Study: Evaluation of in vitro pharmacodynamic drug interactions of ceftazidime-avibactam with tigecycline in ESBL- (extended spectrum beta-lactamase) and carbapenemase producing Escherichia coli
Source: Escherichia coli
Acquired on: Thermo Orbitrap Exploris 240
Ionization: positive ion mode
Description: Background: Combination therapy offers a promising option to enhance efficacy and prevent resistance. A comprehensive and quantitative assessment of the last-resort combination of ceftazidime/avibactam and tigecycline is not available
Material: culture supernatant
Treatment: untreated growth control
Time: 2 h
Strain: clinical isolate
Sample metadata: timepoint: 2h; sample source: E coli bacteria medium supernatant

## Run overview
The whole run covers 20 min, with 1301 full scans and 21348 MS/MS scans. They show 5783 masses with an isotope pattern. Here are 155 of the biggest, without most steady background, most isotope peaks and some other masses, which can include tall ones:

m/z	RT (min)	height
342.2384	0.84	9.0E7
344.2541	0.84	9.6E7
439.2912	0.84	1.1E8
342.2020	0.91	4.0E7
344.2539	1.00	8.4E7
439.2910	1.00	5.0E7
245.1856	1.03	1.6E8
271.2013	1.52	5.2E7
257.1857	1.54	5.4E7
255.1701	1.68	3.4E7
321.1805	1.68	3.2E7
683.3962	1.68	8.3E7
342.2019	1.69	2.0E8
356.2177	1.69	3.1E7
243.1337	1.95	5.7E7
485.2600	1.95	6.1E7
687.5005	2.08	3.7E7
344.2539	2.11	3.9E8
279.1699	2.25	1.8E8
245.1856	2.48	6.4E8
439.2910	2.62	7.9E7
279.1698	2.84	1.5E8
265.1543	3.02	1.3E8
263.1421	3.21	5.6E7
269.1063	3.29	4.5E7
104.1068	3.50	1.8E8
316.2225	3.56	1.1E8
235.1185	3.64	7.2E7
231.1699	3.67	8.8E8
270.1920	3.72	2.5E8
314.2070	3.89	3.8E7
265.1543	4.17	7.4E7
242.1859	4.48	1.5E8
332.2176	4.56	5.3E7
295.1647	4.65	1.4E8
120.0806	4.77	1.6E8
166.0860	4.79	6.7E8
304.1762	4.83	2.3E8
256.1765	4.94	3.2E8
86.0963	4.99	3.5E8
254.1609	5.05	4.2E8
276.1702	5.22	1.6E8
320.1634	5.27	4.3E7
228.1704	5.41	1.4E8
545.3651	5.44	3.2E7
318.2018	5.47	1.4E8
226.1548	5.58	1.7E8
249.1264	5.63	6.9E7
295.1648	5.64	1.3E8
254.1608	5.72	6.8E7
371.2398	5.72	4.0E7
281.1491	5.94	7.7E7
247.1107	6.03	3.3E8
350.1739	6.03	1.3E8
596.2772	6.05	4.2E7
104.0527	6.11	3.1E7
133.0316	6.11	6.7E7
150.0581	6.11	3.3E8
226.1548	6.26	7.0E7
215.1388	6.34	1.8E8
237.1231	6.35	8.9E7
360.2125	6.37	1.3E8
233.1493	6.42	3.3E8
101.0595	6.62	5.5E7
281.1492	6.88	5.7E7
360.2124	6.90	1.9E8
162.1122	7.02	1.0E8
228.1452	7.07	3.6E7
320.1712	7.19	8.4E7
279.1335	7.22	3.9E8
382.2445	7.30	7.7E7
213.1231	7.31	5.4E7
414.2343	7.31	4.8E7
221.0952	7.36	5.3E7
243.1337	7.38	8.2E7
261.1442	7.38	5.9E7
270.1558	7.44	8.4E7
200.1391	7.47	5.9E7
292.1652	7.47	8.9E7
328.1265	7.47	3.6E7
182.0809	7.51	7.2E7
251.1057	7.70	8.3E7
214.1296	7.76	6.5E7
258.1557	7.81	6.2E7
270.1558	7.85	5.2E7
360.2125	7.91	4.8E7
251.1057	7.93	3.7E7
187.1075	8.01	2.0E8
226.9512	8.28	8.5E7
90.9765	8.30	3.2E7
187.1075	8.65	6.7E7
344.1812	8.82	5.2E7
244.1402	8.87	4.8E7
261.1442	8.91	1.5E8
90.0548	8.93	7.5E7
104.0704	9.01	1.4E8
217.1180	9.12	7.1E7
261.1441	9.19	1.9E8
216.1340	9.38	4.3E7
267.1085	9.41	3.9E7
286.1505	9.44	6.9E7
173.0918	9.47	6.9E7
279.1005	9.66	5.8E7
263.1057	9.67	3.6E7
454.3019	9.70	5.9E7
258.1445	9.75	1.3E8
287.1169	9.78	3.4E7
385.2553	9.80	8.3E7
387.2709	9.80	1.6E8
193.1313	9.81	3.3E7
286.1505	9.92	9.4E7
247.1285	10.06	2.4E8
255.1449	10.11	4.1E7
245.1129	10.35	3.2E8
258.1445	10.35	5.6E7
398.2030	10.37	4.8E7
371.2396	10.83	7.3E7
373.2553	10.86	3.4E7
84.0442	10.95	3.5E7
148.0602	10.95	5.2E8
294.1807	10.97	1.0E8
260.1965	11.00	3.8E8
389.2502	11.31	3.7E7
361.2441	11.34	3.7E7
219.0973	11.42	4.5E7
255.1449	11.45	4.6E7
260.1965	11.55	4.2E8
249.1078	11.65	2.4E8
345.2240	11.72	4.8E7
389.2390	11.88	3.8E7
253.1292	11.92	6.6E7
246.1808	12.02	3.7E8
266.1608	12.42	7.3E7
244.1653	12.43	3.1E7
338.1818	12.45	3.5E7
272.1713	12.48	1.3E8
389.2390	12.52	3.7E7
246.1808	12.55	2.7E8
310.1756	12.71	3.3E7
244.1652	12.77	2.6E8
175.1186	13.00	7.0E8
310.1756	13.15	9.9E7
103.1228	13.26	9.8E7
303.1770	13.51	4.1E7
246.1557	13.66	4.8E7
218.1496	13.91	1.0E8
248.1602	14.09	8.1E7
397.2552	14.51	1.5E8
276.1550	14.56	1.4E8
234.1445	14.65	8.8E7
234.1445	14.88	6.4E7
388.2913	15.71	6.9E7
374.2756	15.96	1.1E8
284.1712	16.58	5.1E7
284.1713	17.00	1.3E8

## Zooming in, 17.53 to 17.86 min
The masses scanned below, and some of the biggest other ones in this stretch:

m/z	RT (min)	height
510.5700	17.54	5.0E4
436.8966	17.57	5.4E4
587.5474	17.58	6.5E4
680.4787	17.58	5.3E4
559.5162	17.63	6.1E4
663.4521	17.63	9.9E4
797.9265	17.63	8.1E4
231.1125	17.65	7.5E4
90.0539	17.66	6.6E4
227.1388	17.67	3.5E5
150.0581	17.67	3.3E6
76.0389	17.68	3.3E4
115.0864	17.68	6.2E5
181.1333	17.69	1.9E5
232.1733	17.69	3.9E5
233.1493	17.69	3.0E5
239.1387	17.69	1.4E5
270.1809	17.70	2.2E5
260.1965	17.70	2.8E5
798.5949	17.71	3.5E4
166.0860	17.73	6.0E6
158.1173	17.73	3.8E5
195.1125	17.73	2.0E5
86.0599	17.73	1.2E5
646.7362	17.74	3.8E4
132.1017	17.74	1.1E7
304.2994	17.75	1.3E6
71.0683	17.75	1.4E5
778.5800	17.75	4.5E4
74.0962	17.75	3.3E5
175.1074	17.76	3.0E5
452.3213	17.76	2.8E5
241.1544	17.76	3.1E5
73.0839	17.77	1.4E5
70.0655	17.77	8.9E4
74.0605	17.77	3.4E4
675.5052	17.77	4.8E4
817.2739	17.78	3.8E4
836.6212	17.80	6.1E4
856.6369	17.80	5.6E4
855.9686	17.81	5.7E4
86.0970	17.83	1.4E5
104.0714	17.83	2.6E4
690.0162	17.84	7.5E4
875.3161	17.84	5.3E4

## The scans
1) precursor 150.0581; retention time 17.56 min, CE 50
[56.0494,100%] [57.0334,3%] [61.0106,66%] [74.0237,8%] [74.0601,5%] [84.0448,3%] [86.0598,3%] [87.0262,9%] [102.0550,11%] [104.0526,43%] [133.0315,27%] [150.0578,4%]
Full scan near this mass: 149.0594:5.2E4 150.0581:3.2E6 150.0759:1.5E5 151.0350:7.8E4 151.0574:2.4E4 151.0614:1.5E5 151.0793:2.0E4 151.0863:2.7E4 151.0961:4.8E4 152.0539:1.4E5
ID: [M+H]+, C5H11NO2S, CSCCC(N)C(=O)O, Methionine [level 2]. Compound class: Organic acids and derivatives > Carboxylic acids and derivatives.
Assigned peaks: 150.0578 C5H12NO2S+ (precursor); 133.0315 C5H9O2S+; 104.0526 C4H10NS+; 102.0550 C4H8NO2+; 87.0262 C4H7S+; 84.0448 C4H6NO+; 74.0601 C3H8NO+; 74.0237 C2H4NO2+; 61.0106 C2H5S+; 57.0334 C3H5O+; 56.0494 C3H6N+

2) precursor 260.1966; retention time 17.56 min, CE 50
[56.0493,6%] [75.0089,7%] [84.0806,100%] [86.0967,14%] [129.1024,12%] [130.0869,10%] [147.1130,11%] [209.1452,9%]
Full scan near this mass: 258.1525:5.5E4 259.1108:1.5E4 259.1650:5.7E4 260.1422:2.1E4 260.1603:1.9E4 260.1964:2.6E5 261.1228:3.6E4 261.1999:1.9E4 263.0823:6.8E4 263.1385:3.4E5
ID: [M+H]+, C12H25N3O3, CC(C)CC(NC(=O)C(N)CCCCN)C(=O)O, H-Lys-Leu-OH [level 2] Could also be Lysyl-Isoleucine (CCC(C)C(NC(=O)C(N)CCCCN)C(=O)O). Belongs to Organic acids and derivatives / Carboxylic acids and derivatives.
Assigned peaks: 147.1130 C6H15N2O2+; 130.0869 C6H12NO2+; 129.1024 C6H13N2O+; 86.0967 C5H12N+; 84.0806 C5H10N+; 56.0493 C3H6N+

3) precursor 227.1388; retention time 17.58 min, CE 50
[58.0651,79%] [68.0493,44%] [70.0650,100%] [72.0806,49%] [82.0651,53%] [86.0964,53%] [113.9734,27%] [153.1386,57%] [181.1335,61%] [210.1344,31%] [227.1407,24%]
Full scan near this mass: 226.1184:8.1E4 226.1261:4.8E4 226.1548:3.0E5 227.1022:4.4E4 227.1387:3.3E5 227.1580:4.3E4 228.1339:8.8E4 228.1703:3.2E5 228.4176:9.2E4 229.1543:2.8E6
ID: Likely formula C11H18N2O3 ([M+H]+, ion C11H19N2O3+).
Ranked candidates for C11H18N2O3 [M+H]+: cyclo(L-Leu-L-4-Hyp), CC(C)CC1NC(=O)C2CC(O)CN2C1=O 0.12; CC(C)CC1NC(=O)C2C(O)CCN2C1=O 0.10; CCC(C)C1NC(=O)C2C(O)CCN2C1=O 0.07; CCC(C)C1NC(=O)C2CCC(O)N2C1=O 0.04; Staphyloamide A, CCC(C)C1NC(=O)C2(O)CCCN2C1=O 0.04; other 0.63
Assigned peaks: 227.1407 C11H19N2O3+ (precursor); 181.1335 C10H17N2O+; 153.1386 C9H17N2+; 86.0964 C5H12N+; 82.0651 C5H8N+; 72.0806 C4H10N+; 70.0650 C4H8N+; 68.0493 C4H6N+; 58.0651 C3H8N+

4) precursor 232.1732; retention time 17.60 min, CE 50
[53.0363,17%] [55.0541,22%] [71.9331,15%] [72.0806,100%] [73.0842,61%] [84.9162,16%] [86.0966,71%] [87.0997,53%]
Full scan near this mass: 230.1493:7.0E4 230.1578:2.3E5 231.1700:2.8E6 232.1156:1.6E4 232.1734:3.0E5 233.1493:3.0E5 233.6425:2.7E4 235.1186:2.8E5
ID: [M+H]+ of C11H22N2O3; a weak lead is ValylIsoleucine, CCC(C)C(NC(=O)C(N)C(C)C)C(=O)O or something close to it. Likely class: Carboxylic acids and derivatives. What was isolated is the M+1 isotope of that ion.

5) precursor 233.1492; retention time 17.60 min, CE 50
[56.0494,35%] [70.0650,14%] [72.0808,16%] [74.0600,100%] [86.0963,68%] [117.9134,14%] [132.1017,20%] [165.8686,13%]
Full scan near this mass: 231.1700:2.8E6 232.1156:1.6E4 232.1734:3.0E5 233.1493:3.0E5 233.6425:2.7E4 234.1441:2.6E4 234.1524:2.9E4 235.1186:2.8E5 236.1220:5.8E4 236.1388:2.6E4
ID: Likely formula C10H20N2O4 ([M+H]+, ion C10H21N2O4+). Likely class: Carboxylic acids and derivatives.
Assigned peaks: 132.1017 C6H14NO2+; 86.0963 C5H12N+; 74.0600 C3H8NO+; 72.0808 C4H10N+; 70.0650 C4H8N+; 56.0494 C3H6N+

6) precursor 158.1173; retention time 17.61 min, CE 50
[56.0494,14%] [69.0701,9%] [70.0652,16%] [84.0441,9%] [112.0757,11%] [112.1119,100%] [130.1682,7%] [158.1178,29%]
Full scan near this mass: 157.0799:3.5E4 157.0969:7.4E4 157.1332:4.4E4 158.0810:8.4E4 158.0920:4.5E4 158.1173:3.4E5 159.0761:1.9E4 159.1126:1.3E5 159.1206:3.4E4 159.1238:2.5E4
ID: Likely formula C8H15NO2 ([M+H]+, ion C8H16NO2+).
Ranked candidates for C8H15NO2 [M+H]+: 2-(ethenylamino)-4-methylpentanoic acid, C=CNC(CC(C)C)C(=O)O 0.18; 2-methyl-4-(2-methylpropyl)-1,3-oxazolidin-5-one, CC(C)CC1NC(C)OC1=O 0.09; 2-(pentylideneamino)propanoic acid, CCCCC=NC(C)C(=O)O 0.06; C=CNC(C(=O)O)C(C)CC (in silico) 0.05; other 0.62
Assigned peaks: 158.1178 C8H16NO2+ (precursor); 112.1119 C7H14N+; 112.0757 C6H10NO+; 84.0441 C4H6NO+; 70.0652 C4H8N+; 69.0701 C5H9+; 56.0494 C3H6N+

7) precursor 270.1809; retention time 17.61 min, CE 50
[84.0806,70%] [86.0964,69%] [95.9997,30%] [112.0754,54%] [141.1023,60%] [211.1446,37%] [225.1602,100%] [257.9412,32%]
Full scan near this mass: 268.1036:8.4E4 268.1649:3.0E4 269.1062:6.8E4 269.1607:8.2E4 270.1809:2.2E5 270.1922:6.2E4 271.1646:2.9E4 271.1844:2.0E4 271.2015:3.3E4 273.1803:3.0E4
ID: The ion is C13H24N3O3+. Likely class: Carboxylic acids and derivatives.
Assigned peaks: 225.1602 C12H21N2O2+; 211.1446 C11H19N2O2+; 141.1023 C7H13N2O+; 112.0754 C6H10NO+; 86.0964 C5H12N+; 84.0806 C5H10N+

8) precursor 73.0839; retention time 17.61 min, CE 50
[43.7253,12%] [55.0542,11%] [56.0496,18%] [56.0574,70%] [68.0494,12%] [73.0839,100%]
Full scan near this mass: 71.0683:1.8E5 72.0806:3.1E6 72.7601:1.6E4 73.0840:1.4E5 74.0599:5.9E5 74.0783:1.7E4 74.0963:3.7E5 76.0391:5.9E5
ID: The ion is C4H10N+. What was isolated is the M+1 isotope of that ion.

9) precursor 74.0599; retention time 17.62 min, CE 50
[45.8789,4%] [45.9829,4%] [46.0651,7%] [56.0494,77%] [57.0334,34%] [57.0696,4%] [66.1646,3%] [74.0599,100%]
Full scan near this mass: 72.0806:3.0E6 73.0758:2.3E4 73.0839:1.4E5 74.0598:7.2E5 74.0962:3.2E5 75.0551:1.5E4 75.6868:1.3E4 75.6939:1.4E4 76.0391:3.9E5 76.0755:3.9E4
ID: The ion is C3H8NO+. Possibly formed in the source.
Assigned peaks: 74.0599 C3H8NO+ (precursor); 57.0334 C3H5O+; 56.0494 C3H6N+; 46.0651 C2H8N+

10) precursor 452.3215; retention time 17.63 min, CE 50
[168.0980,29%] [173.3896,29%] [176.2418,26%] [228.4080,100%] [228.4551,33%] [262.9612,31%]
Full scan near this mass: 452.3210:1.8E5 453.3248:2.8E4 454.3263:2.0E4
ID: Tentative composition C22H46NO8+. A better scan would help confirm this. Much of the strong signal is not assigned to this ion.

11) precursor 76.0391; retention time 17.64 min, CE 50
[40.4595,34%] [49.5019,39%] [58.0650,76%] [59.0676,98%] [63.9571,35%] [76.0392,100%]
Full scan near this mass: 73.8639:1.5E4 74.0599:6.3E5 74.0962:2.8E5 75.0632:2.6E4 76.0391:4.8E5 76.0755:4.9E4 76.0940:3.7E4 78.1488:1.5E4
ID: Tentative composition C2H6NO2+. A better scan would help confirm this. Much of the strong signal is not assigned to this ion.

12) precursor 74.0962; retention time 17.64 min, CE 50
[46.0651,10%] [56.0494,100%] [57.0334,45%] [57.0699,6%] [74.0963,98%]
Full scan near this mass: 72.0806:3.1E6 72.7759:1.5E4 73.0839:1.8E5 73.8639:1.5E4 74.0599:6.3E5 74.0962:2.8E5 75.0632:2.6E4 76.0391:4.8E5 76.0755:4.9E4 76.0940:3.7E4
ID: Tentative composition C4H12N+. The spectrum may be mixed.

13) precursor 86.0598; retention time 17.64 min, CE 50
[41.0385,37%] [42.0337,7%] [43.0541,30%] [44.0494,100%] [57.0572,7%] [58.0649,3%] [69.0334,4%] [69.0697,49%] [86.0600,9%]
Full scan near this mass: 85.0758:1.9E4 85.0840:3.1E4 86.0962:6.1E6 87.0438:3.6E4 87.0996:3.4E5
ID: Likely formula C4H7NO ([M+H]+, ion C4H8NO+). The spectrum may be mixed.
Ranked candidates for C4H7NO [M+H]+: pyrrolidin-3-one, O=C1CCNC1 0.10; 2-methylazetidin-3-one, CC1NCC1=O 0.03; other 0.87
Assigned peaks: 86.0600 C4H8NO+ (precursor); 44.0494 C2H6N+; 43.0541 C3H7+; 42.0337 C2H4N+; 41.0385 C3H5+

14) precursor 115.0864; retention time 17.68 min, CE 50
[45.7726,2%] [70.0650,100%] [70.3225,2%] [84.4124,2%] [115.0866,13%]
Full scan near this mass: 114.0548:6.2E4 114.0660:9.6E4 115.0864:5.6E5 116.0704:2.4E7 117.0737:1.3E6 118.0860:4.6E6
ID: The ion is C5H11N2O+. Likely class: Carboxylic acids and derivatives. A better scan would help confirm this.
Ranked candidates: 3-aminopiperidin-2-one, NC1CCCNC1=O as [M+H]+ 0.31; Ornithine, NCCCC(N)C(=O)O as [M+H-H2O]+ 0.25; prolinamide, NC(=O)C1CCCN1 as [M+H]+ 0.06; other 0.38
Assigned peaks: 115.0866 C5H11N2O+ (precursor); 70.0650 C4H8N+

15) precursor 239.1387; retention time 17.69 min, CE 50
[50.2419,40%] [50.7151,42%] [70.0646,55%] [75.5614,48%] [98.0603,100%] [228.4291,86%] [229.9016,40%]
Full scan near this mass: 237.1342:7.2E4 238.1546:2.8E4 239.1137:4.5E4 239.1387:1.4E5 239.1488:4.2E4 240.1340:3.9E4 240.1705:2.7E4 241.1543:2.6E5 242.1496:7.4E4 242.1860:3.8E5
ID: Likely formula C12H18N2O3 ([M+H]+, ion C12H19N2O3+). Much of the strong signal is not assigned to this ion.

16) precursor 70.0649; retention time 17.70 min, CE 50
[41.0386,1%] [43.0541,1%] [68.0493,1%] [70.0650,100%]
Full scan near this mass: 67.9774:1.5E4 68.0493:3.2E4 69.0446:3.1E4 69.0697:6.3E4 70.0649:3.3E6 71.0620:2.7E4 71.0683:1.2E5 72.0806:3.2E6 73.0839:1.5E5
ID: The ion is C4H8N+.
Assigned peaks: 70.0650 C4H8N+ (precursor); 43.0541 C3H7+; 41.0386 C3H5+

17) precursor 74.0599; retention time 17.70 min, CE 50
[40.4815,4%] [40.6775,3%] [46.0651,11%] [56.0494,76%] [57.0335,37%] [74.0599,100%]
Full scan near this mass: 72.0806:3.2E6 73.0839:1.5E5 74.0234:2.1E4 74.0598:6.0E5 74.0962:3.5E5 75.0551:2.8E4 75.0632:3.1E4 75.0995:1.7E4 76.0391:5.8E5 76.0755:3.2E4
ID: Likely formula C3H7NO ([M+H]+, ion C3H8NO+).
Ranked candidates for C3H7NO [M+H]+: Aminoacetone, CC(=O)CN 0.39; Propanamide, CCC(N)=O 0.09; 2-aminoprop-2-en-1-ol, C=C(N)CO 0.03; other 0.49
Assigned peaks: 74.0599 C3H8NO+ (precursor); 57.0335 C3H5O+; 56.0494 C3H6N+; 46.0651 C2H8N+

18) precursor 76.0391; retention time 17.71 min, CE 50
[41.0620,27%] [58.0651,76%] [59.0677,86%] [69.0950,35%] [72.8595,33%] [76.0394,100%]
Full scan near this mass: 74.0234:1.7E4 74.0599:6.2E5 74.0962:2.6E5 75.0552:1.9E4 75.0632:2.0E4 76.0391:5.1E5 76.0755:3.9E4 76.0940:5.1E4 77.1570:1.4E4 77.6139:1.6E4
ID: Tentative composition C2H6NO2+. A better scan would help confirm this. Much of the strong signal is not assigned to this ion.

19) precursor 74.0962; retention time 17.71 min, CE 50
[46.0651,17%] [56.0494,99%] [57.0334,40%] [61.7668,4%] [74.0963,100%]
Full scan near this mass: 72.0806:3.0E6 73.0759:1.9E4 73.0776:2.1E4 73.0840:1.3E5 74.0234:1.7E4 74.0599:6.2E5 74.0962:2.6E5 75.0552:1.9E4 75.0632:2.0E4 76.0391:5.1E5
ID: Likely formula C4H11N ([M+H]+, ion C4H12N+). The spectrum may be mixed.

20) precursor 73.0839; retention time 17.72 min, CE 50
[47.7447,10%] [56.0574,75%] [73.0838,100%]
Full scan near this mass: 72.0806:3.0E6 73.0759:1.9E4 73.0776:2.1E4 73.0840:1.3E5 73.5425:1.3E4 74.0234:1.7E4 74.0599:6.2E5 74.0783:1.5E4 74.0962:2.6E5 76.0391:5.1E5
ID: The ion is C4H10N+. What was isolated is the M+1 isotope of that ion.

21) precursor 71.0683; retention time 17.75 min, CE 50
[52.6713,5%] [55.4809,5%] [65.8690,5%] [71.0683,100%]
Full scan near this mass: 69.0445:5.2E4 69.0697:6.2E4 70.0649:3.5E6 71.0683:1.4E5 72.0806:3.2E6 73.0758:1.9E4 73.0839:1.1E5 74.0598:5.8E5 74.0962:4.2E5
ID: The ion is C4H8N+. What was isolated is the M+1 isotope of that ion.

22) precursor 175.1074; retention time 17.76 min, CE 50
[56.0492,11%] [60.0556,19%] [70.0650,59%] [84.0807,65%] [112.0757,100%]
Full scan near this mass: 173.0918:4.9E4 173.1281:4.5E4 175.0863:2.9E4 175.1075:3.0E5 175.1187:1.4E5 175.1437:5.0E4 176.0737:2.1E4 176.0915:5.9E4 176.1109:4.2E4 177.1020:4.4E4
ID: The ion is C7H15N2O3+. Likely class: Carboxylic acids and derivatives.
Ranked candidates for C7H14N2O3 [M+H]+: N-epsilon-Formyl-L-lysine, NC(CCCCNC=O)C(=O)O 0.20; other 0.80
Assigned peaks: 112.0757 C6H10NO+; 84.0807 C5H10N+; 70.0650 C4H8N+; 56.0492 C3H6N+

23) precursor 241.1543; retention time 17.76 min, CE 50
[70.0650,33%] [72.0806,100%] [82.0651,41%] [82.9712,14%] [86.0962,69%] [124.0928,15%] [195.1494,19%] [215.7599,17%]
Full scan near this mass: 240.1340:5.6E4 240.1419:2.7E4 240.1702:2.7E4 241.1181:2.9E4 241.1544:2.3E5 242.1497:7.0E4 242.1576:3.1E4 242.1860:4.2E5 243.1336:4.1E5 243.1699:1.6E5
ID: The ion is C12H21N2O3+.
Assigned peaks: 195.1494 C11H19N2O+; 86.0962 C5H12N+; 82.0651 C5H8N+; 72.0806 C4H10N+; 70.0650 C4H8N+

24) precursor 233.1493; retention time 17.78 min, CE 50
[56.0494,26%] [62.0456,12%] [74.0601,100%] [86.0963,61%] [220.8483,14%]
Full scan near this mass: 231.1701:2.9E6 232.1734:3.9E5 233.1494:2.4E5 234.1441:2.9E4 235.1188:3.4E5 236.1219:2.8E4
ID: Likely formula C10H20N2O4 ([M+H]+, ion C10H21N2O4+).
Assigned peaks: 86.0963 C5H12N+; 74.0601 C3H8NO+; 56.0494 C3H6N+

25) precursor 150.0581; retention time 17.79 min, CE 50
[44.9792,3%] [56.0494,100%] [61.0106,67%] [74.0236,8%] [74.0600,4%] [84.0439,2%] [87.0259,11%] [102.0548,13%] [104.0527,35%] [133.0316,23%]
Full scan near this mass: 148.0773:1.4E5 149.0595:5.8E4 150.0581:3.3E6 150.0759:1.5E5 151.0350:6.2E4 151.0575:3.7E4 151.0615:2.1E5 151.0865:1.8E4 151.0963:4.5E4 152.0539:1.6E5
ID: Methionine, C5H11NO2S, [M+H]+, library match (level 2). SMILES CSCCC(N)C(=O)O Stereochemistry is not determined.
Assigned peaks: 133.0316 C5H9O2S+; 104.0527 C4H10NS+; 102.0548 C4H8NO2+; 87.0259 C4H7S+; 84.0439 C4H6NO+; 74.0600 C3H8NO+; 74.0236 C2H4NO2+; 61.0106 C2H5S+; 56.0494 C3H6N+

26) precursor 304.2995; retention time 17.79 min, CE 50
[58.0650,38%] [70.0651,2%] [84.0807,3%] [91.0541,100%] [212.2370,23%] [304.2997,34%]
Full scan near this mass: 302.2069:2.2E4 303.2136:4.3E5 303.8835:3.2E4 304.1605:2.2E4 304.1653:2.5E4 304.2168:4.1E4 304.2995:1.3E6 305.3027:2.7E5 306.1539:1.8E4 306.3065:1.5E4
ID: The ion is C21H38N+. Likely class: Benzene and substituted derivatives.
Assigned peaks: 304.2997 C21H38N+ (precursor); 212.2370 C14H30N+; 91.0541 C7H7+; 58.0650 C3H8N+

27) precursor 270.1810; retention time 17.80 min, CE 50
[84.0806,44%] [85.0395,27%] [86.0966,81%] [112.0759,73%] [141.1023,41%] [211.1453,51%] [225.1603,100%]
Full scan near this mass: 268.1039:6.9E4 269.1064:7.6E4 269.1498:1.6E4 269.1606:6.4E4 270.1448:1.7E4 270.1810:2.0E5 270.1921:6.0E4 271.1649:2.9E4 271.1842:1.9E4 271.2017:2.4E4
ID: The ion is C13H24N3O3+.
Assigned peaks: 225.1603 C12H21N2O2+; 141.1023 C7H13N2O+; 112.0759 C6H10NO+; 86.0966 C5H12N+; 85.0395 C3H5N2O+; 84.0806 C5H10N+

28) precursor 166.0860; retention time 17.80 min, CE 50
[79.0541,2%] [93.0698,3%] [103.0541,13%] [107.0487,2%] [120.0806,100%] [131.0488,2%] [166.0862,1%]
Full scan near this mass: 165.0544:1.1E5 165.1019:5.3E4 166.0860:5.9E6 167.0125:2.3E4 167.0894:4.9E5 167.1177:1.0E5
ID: [M+H]+, C9H11NO2, O=C(O)C(N)Cc1ccccc1, Phenylalanine [level 2].
Assigned peaks: 166.0862 C9H12NO2+ (precursor); 131.0488 C9H7O+; 120.0806 C8H10N+; 107.0487 C7H7O+; 103.0541 C8H7+; 93.0698 C7H9+; 79.0541 C6H7+

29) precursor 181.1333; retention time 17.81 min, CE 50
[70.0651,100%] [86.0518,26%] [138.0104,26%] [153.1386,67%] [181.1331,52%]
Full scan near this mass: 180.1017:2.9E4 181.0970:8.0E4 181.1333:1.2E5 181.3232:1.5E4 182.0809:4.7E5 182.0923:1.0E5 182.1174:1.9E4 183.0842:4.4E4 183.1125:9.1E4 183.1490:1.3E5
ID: The ion is C10H17N2O+.
Ranked candidates: Smipine, O=CN1CCCCC1C1=NCCC1 as [M+H]+ 0.10; 1-piperidin-1-ylpyrrolidine-2-carboxylic acid, O=C(O)C1CCCN1N1CCCCC1 as [M+H-H2O]+ 0.04; other 0.86
Assigned peaks: 181.1331 C10H17N2O+ (precursor); 153.1386 C9H17N2+; 70.0651 C4H8N+

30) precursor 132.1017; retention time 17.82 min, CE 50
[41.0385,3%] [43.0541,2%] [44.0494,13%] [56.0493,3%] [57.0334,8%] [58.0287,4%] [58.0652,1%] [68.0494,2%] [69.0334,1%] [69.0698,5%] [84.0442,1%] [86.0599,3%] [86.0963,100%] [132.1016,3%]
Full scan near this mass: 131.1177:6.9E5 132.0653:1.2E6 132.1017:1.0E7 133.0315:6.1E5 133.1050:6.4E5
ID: C6H13NO2, [M+H]+: Leucine or an isomer (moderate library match). CC(C)CC(N)C(=O)O The isomer Norleucine (CCCCC(N)C(=O)O) fits about as well.
Assigned peaks: 132.1016 C6H14NO2+ (precursor); 86.0963 C5H12N+; 69.0698 C5H9+; 44.0494 C2H6N+; 43.0541 C3H7+; 41.0385 C3H5+

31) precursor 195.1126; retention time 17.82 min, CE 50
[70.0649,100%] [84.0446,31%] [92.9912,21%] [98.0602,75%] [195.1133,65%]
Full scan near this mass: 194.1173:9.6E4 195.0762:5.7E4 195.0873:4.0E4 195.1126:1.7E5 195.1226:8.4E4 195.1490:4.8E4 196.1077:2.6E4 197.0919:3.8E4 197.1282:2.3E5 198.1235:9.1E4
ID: The ion is C10H15N2O2+.
Assigned peaks: 195.1133 C10H15N2O2+ (precursor); 98.0602 C5H8NO+; 84.0446 C4H6NO+; 70.0649 C4H8N+

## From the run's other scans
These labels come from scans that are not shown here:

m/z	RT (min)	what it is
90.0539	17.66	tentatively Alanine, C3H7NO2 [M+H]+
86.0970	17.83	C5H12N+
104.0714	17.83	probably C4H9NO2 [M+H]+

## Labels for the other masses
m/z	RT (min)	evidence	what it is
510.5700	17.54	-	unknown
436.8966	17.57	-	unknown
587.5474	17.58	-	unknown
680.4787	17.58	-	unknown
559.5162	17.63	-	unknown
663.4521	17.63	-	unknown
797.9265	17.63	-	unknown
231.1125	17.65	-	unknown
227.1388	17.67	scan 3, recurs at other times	probably C11H18N2O3 [M+H]+ (perhaps background, or a peak's tail)
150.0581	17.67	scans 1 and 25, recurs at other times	putatively Methionine, C5H11NO2S [M+H]+ (perhaps background, or a peak's tail)
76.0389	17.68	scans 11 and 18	tentatively C2H6NO2+ (the spectrum may be mixed)
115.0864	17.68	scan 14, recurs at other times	probably C5H11N2O+ (perhaps background, or a peak's tail)
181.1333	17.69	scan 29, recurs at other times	C10H17N2O+ (perhaps background, or a peak's tail)
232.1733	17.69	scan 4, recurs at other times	perhaps an isotope peak of C11H23N2O3+ (perhaps background, or a peak's tail)
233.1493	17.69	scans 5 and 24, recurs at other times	probably C10H20N2O4 [M+H]+ (perhaps background, or a peak's tail)
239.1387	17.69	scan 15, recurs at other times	probably C12H18N2O3 [M+H]+ (the spectrum may be mixed) (perhaps background, or a peak's tail)
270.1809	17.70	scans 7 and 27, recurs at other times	C13H24N3O3+ (perhaps background, or a peak's tail)
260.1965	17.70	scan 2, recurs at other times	putatively H-Lys-Leu-OH or an isomer, C12H25N3O3 [M+H]+ (perhaps background, or a peak's tail)
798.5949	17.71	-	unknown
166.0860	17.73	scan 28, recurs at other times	putatively Phenylalanine, C9H11NO2 [M+H]+ (perhaps background, or a peak's tail)
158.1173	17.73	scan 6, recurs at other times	probably C8H15NO2 [M+H]+ (perhaps background, or a peak's tail)
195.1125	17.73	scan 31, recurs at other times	C10H15N2O2+ (perhaps background, or a peak's tail)
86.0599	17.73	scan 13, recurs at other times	probably C4H7NO [M+H]+ (the spectrum may be mixed) (perhaps background, or a peak's tail)
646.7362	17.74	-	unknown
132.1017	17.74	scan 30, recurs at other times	tentatively Leucine or an isomer, C6H13NO2 [M+H]+ (perhaps background, or a peak's tail)
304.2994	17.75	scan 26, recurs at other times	C21H38N+ (perhaps background, or a peak's tail)
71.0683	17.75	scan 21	perhaps an isotope peak of C4H8N+
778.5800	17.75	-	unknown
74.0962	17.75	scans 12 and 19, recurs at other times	probably C4H11N [M+H]+ (the spectrum may be mixed) (perhaps background, or a peak's tail)
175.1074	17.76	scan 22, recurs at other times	C7H15N2O3+ (perhaps background, or a peak's tail)
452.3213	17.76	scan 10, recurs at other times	tentatively C22H46NO8+ (the spectrum may be mixed) (perhaps background, or a peak's tail)
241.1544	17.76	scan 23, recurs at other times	C12H21N2O3+ (perhaps background, or a peak's tail)
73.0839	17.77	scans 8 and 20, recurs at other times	perhaps an isotope peak of C4H10N+ (perhaps background, or a peak's tail)
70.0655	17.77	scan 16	C4H8N+
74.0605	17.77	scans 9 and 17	probably C3H7NO [M+H]+
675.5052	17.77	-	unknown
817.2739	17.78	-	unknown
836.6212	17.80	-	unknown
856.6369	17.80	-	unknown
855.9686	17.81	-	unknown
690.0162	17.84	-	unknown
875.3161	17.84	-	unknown